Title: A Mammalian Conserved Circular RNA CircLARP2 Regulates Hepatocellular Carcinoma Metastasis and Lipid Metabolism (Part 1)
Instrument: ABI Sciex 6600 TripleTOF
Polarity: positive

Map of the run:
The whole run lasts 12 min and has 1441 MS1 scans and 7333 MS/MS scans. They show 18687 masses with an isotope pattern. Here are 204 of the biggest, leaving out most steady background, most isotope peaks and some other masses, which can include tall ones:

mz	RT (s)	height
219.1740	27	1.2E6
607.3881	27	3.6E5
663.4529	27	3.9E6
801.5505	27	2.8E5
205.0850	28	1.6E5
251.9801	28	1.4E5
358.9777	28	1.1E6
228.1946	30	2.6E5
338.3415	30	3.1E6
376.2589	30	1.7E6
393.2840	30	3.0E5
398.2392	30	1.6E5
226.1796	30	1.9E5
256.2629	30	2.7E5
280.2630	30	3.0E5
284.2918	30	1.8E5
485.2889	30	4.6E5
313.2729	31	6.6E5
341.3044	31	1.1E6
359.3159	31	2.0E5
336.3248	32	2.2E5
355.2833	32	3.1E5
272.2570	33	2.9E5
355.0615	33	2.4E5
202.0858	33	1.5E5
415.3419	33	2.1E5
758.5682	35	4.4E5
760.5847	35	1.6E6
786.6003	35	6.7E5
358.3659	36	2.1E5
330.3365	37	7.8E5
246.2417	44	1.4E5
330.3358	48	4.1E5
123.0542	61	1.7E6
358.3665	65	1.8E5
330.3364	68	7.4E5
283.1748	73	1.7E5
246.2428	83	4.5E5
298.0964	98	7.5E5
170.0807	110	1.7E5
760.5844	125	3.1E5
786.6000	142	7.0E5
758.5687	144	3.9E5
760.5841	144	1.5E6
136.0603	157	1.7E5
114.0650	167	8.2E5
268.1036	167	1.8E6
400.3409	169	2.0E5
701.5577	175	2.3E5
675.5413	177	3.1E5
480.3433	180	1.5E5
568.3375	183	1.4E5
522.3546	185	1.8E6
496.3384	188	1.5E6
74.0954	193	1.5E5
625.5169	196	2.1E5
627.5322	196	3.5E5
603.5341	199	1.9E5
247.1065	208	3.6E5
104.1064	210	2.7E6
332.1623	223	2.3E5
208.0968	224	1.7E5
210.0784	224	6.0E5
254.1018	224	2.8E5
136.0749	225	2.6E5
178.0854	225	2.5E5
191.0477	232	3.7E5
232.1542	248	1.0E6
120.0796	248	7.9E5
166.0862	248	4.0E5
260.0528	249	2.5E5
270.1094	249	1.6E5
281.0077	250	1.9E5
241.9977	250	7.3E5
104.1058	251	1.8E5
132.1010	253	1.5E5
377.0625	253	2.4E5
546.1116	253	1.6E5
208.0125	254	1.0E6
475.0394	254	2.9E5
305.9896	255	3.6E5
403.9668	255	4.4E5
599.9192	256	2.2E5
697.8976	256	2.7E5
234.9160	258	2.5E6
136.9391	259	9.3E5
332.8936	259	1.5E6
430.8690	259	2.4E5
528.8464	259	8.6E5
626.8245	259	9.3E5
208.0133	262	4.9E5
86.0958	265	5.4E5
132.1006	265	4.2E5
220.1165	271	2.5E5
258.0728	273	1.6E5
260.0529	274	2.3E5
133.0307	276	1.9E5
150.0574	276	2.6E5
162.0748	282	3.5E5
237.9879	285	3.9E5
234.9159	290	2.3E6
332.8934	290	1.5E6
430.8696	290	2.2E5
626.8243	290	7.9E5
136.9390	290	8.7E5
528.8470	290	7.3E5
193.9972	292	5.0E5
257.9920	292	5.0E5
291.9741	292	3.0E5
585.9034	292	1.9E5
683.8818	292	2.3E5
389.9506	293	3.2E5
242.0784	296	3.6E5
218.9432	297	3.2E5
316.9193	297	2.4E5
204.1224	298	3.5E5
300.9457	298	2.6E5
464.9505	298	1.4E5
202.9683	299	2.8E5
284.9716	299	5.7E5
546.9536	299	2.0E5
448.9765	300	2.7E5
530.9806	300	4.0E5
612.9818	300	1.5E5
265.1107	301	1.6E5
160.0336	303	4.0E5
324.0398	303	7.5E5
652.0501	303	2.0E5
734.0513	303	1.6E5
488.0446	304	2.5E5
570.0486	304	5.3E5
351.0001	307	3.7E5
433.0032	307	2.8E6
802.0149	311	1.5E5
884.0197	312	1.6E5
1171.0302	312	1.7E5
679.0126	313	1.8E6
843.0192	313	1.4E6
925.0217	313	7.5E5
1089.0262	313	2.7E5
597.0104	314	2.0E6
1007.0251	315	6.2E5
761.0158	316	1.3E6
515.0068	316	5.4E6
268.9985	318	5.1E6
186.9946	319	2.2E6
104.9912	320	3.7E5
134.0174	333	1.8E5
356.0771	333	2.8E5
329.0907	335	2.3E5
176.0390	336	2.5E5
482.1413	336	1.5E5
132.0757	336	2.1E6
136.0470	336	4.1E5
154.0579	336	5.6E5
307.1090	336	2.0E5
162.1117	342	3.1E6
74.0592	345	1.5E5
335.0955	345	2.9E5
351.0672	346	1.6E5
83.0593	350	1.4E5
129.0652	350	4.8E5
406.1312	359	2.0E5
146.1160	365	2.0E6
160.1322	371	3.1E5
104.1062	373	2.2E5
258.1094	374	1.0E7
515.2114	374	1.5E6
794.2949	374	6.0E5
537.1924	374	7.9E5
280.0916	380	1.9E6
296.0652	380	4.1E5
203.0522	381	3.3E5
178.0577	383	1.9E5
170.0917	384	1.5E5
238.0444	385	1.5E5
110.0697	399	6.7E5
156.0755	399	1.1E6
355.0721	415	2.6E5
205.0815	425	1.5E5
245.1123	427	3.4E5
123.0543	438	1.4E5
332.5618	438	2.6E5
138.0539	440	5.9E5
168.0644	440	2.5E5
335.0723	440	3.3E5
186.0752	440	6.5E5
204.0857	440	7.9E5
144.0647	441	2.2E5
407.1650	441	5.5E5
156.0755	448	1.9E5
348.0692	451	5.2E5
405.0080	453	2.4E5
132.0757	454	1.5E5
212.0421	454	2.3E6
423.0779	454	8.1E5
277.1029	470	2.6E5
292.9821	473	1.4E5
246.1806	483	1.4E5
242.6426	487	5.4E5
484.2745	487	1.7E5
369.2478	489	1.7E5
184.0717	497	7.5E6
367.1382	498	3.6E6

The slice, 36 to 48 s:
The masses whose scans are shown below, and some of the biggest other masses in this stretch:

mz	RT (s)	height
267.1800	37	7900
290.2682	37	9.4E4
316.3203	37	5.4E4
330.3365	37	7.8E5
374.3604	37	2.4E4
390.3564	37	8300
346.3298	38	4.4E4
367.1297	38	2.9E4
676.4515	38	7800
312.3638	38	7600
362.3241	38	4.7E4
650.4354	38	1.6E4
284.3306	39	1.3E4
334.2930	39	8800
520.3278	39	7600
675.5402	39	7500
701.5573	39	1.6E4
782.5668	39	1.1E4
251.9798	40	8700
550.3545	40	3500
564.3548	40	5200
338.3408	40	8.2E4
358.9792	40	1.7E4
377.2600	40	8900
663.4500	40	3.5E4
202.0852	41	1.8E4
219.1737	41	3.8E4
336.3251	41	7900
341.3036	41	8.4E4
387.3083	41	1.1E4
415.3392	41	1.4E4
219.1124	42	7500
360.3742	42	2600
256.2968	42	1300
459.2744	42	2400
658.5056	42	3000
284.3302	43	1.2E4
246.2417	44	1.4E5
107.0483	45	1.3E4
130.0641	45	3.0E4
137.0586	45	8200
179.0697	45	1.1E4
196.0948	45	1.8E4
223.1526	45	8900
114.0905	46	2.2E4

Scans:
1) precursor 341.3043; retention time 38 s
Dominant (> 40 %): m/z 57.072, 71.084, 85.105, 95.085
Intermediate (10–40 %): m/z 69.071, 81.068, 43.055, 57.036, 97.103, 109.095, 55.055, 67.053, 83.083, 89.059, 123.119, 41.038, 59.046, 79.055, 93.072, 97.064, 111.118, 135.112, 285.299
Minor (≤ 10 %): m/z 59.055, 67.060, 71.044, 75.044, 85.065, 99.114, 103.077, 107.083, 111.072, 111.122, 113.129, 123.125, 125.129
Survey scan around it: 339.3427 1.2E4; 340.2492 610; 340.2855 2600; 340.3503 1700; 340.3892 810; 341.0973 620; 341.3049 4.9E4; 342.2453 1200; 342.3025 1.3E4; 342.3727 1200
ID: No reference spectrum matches. No confident formula. Low-mass fragments fit 135.112 C5H15N2O2+, 111.118 C8H15+, 89.059 C4H9O2+, 79.055 C6H7+, 75.044 C3H7O2+, 71.084 C5H11+, 69.071 C5H9+, 55.055 C4H7+, 43.055 C3H7+, 41.038 C3H5+.

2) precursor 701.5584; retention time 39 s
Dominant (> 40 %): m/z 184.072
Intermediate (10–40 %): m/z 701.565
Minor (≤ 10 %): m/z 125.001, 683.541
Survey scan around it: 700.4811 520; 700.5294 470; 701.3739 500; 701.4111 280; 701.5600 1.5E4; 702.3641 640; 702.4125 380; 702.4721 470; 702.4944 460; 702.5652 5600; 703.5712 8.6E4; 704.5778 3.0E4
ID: [M+H]+ of SM 34:2;O2, C39H77N2O6P (rule-based lipid annotation).
Peak formulas, by exact mass:
701.565 C39H78N2O6P+ precursor
184.072 C5H15NO4P+

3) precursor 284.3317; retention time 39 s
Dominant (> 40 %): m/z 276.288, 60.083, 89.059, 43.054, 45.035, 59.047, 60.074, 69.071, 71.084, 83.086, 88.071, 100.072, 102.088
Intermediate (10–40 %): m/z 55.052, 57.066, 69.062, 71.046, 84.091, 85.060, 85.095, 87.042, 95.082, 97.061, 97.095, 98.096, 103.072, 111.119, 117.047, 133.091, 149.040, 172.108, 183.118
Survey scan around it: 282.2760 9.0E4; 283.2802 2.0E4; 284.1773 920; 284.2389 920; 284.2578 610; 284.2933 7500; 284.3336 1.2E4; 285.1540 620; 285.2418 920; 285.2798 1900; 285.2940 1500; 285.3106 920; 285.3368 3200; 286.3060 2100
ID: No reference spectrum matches. No confident formula. Low-mass fragments fit 83.086 C6H11+, 71.084 C5H11+, 69.071 C5H9+, 43.054 C3H7+.

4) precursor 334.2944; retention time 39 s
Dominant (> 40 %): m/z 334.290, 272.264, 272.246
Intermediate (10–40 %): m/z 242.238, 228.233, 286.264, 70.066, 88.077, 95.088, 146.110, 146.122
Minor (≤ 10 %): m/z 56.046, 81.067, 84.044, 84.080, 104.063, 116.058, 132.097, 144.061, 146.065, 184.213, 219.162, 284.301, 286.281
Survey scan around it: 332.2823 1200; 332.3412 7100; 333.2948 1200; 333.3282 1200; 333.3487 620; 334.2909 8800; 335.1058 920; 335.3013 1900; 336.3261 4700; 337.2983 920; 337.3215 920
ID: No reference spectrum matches. No confident formula. Low-mass fragments fit 84.080 C5H10N+, 84.044 C4H6NO+, 70.066 C4H8N+.

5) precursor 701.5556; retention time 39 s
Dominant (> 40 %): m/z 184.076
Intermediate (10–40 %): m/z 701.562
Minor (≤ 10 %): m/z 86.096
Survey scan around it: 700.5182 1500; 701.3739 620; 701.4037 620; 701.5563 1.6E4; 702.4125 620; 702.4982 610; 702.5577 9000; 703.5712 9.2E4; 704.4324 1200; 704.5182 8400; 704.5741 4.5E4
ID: Likely the lipid SM 34:2;O2 (C39H77N2O6P, [M+H]+).
Peak formulas, by exact mass:
701.562 C39H78N2O6P+ precursor
184.076 C12H10NO+

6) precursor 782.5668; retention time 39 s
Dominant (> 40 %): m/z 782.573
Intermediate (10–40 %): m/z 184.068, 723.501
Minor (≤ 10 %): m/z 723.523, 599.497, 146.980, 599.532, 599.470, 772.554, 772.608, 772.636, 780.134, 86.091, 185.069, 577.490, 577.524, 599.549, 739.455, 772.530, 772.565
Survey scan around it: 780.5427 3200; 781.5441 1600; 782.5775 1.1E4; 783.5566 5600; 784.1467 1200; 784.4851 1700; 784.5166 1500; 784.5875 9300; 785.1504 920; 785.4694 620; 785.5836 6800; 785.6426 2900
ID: Ion C44H81NO8P+, likely [M]+ of C44H81NO8P; structure open. Class: Glycerophospholipids.
Peak formulas, by exact mass:
782.573 C44H81NO8P+ precursor
723.501 C41H72O8P+ (C3H9N lost)
599.549 C37H76O3P+
599.470 C38H63O5+

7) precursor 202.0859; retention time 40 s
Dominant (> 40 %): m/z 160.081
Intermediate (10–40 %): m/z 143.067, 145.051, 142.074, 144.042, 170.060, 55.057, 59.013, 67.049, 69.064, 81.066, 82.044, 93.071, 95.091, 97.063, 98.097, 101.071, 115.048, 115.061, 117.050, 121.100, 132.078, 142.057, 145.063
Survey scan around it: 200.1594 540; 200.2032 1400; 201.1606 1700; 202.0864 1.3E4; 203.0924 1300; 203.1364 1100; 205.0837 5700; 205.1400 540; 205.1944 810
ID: The ion is C12H12NO2+. This scan alone may not settle the call. Much of the strong signal is not assigned to this ion.

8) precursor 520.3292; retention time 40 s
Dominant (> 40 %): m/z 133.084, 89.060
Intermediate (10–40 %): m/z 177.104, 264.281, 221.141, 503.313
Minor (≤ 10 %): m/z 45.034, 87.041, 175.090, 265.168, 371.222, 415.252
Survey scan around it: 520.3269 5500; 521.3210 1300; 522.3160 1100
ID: [M+NH4]+ of C22H46O12; best candidate, uncertain: undecaethylene glycol, OCCOCCOCCOCCOCCOCCOCCOCCOCCOCCOCCO. Much of the strong signal is not assigned to this ion.

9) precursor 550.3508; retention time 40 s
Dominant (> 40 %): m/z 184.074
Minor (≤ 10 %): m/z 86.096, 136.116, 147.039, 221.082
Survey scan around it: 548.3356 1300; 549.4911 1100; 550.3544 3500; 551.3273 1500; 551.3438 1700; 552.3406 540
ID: Best ion formula, uncertain: C27H53NO8P+.
Peak formulas, by exact mass:
221.082 C12H13O4+
86.096 C5H12N+

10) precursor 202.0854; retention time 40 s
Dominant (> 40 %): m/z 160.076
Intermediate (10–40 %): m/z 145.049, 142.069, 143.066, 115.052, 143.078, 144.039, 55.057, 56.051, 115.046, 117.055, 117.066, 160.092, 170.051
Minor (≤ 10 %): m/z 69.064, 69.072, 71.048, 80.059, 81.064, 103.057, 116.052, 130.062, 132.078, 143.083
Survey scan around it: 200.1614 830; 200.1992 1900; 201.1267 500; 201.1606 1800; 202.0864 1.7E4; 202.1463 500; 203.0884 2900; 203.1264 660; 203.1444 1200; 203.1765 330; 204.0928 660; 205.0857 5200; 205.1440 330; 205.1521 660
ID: The ion is C12H12NO2+. This scan alone may not settle the call. Much of the strong signal is not assigned to this ion.

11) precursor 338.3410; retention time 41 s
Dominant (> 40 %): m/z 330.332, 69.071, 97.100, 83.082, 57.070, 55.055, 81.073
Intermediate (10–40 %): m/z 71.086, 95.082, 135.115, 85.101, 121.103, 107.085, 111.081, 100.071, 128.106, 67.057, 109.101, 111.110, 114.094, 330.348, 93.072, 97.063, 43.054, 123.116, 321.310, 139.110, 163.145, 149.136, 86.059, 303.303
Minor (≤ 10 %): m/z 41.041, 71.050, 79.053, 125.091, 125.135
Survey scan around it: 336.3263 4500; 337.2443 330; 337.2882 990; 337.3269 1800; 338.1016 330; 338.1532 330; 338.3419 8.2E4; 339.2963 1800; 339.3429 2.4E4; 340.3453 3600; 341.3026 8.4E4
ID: The ion is C22H44NO+.

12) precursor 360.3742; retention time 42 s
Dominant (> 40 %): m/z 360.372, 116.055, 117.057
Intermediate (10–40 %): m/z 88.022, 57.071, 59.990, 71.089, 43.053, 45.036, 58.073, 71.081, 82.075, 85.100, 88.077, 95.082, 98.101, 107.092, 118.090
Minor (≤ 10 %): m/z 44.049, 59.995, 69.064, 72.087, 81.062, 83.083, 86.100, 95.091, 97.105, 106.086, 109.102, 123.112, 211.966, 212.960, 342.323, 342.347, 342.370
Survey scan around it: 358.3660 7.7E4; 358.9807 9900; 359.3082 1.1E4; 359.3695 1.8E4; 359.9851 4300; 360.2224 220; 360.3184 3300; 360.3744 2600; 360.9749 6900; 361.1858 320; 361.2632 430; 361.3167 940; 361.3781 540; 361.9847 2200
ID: Best ion formula, uncertain: C22H48NO2+. What was isolated is the M+2 isotope of that ion. The spectrum may be mixed.

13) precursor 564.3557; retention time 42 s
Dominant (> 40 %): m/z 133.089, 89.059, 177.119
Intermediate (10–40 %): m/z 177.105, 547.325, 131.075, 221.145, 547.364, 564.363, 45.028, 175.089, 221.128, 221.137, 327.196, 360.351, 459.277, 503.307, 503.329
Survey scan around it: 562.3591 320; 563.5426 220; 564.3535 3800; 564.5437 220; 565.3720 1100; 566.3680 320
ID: Best ion formula, uncertain: C24H54NO13+.

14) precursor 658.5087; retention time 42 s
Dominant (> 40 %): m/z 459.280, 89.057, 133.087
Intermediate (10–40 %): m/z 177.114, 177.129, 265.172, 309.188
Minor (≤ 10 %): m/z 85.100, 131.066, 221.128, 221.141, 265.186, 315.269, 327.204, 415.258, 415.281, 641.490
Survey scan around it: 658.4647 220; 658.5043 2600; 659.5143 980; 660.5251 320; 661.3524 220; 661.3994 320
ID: Best ion formula, uncertain: C33H72NO11+.
Peak formulas, by exact mass:
459.280 C20H43O11+
315.269 C22H35O+
309.188 C14H29O7+
85.100 C6H13+

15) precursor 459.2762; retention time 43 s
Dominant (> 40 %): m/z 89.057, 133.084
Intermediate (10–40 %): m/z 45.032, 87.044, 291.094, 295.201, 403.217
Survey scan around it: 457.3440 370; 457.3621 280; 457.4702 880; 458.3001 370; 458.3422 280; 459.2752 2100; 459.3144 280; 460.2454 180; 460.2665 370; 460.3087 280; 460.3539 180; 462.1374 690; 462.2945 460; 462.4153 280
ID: Best ion formula, uncertain: C20H43O11+. This scan alone may not settle the call. Much of the strong signal is not assigned to this ion.

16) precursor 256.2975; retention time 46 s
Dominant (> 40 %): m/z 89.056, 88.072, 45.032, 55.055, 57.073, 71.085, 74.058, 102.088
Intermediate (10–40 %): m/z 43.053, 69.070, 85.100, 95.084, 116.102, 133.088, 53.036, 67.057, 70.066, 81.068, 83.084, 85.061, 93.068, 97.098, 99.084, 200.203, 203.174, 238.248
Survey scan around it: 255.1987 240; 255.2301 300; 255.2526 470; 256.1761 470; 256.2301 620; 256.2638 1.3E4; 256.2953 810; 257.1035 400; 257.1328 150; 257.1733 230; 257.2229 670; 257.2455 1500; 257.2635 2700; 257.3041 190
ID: Best ion formula, uncertain: C17H38N+. The call may need more than this one scan. Much of the strong signal is not assigned to this ion. The spectrum may be mixed.

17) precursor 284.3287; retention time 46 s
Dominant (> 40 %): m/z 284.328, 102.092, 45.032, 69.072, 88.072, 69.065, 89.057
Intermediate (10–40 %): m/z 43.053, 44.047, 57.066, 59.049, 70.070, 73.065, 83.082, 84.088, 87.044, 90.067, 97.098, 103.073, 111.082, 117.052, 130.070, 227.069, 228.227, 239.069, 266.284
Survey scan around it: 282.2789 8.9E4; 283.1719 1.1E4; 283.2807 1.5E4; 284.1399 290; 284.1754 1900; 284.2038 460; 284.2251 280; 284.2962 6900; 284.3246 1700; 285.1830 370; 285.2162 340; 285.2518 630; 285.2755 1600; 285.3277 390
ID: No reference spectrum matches. No confident formula. Low-mass fragments fit 59.049 C3H7O+, 45.032 C2H5O+.

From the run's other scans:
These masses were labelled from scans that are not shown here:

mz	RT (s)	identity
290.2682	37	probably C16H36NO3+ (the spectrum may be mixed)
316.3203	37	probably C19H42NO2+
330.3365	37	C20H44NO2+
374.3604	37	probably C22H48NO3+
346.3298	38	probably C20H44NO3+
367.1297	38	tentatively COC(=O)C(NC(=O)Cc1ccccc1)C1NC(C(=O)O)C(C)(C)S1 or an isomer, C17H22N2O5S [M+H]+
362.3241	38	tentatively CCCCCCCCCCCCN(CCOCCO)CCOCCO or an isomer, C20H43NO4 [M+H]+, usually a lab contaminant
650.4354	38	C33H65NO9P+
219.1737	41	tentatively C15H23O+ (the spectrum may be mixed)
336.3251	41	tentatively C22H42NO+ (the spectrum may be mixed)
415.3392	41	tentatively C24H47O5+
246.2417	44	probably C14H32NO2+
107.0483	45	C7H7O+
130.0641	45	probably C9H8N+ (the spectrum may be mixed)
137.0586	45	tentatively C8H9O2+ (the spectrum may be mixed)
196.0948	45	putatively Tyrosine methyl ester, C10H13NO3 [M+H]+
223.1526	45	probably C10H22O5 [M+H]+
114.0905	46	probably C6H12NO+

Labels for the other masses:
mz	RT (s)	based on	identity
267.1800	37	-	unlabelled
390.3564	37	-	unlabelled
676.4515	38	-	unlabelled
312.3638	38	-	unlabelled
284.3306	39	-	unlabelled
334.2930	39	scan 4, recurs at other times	unlabelled (perhaps background, or a peak's tail)
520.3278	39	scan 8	tentatively undecaethylene glycol, C22H46O12 [M+NH4]+ (the spectrum may be mixed), usually a lab contaminant
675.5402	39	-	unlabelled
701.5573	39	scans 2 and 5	SM 34:2;O2, C39H77N2O6P [M+H]+
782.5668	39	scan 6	probably C44H81NO8P [M]+
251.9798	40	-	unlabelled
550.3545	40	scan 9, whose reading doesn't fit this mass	unlabelled
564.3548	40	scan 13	tentatively C24H54NO13+
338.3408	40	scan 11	probably C22H44NO+
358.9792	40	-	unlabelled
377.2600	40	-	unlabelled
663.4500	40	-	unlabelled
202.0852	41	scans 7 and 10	probably C12H12NO2+ (the spectrum may be mixed)
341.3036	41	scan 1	unlabelled
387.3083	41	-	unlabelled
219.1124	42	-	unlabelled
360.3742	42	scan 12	perhaps an isotope peak of C22H48NO2+
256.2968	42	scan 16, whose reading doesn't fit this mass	unlabelled
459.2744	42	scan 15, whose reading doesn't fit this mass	unlabelled
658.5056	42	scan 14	tentatively C33H72NO11+
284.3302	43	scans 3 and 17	unlabelled
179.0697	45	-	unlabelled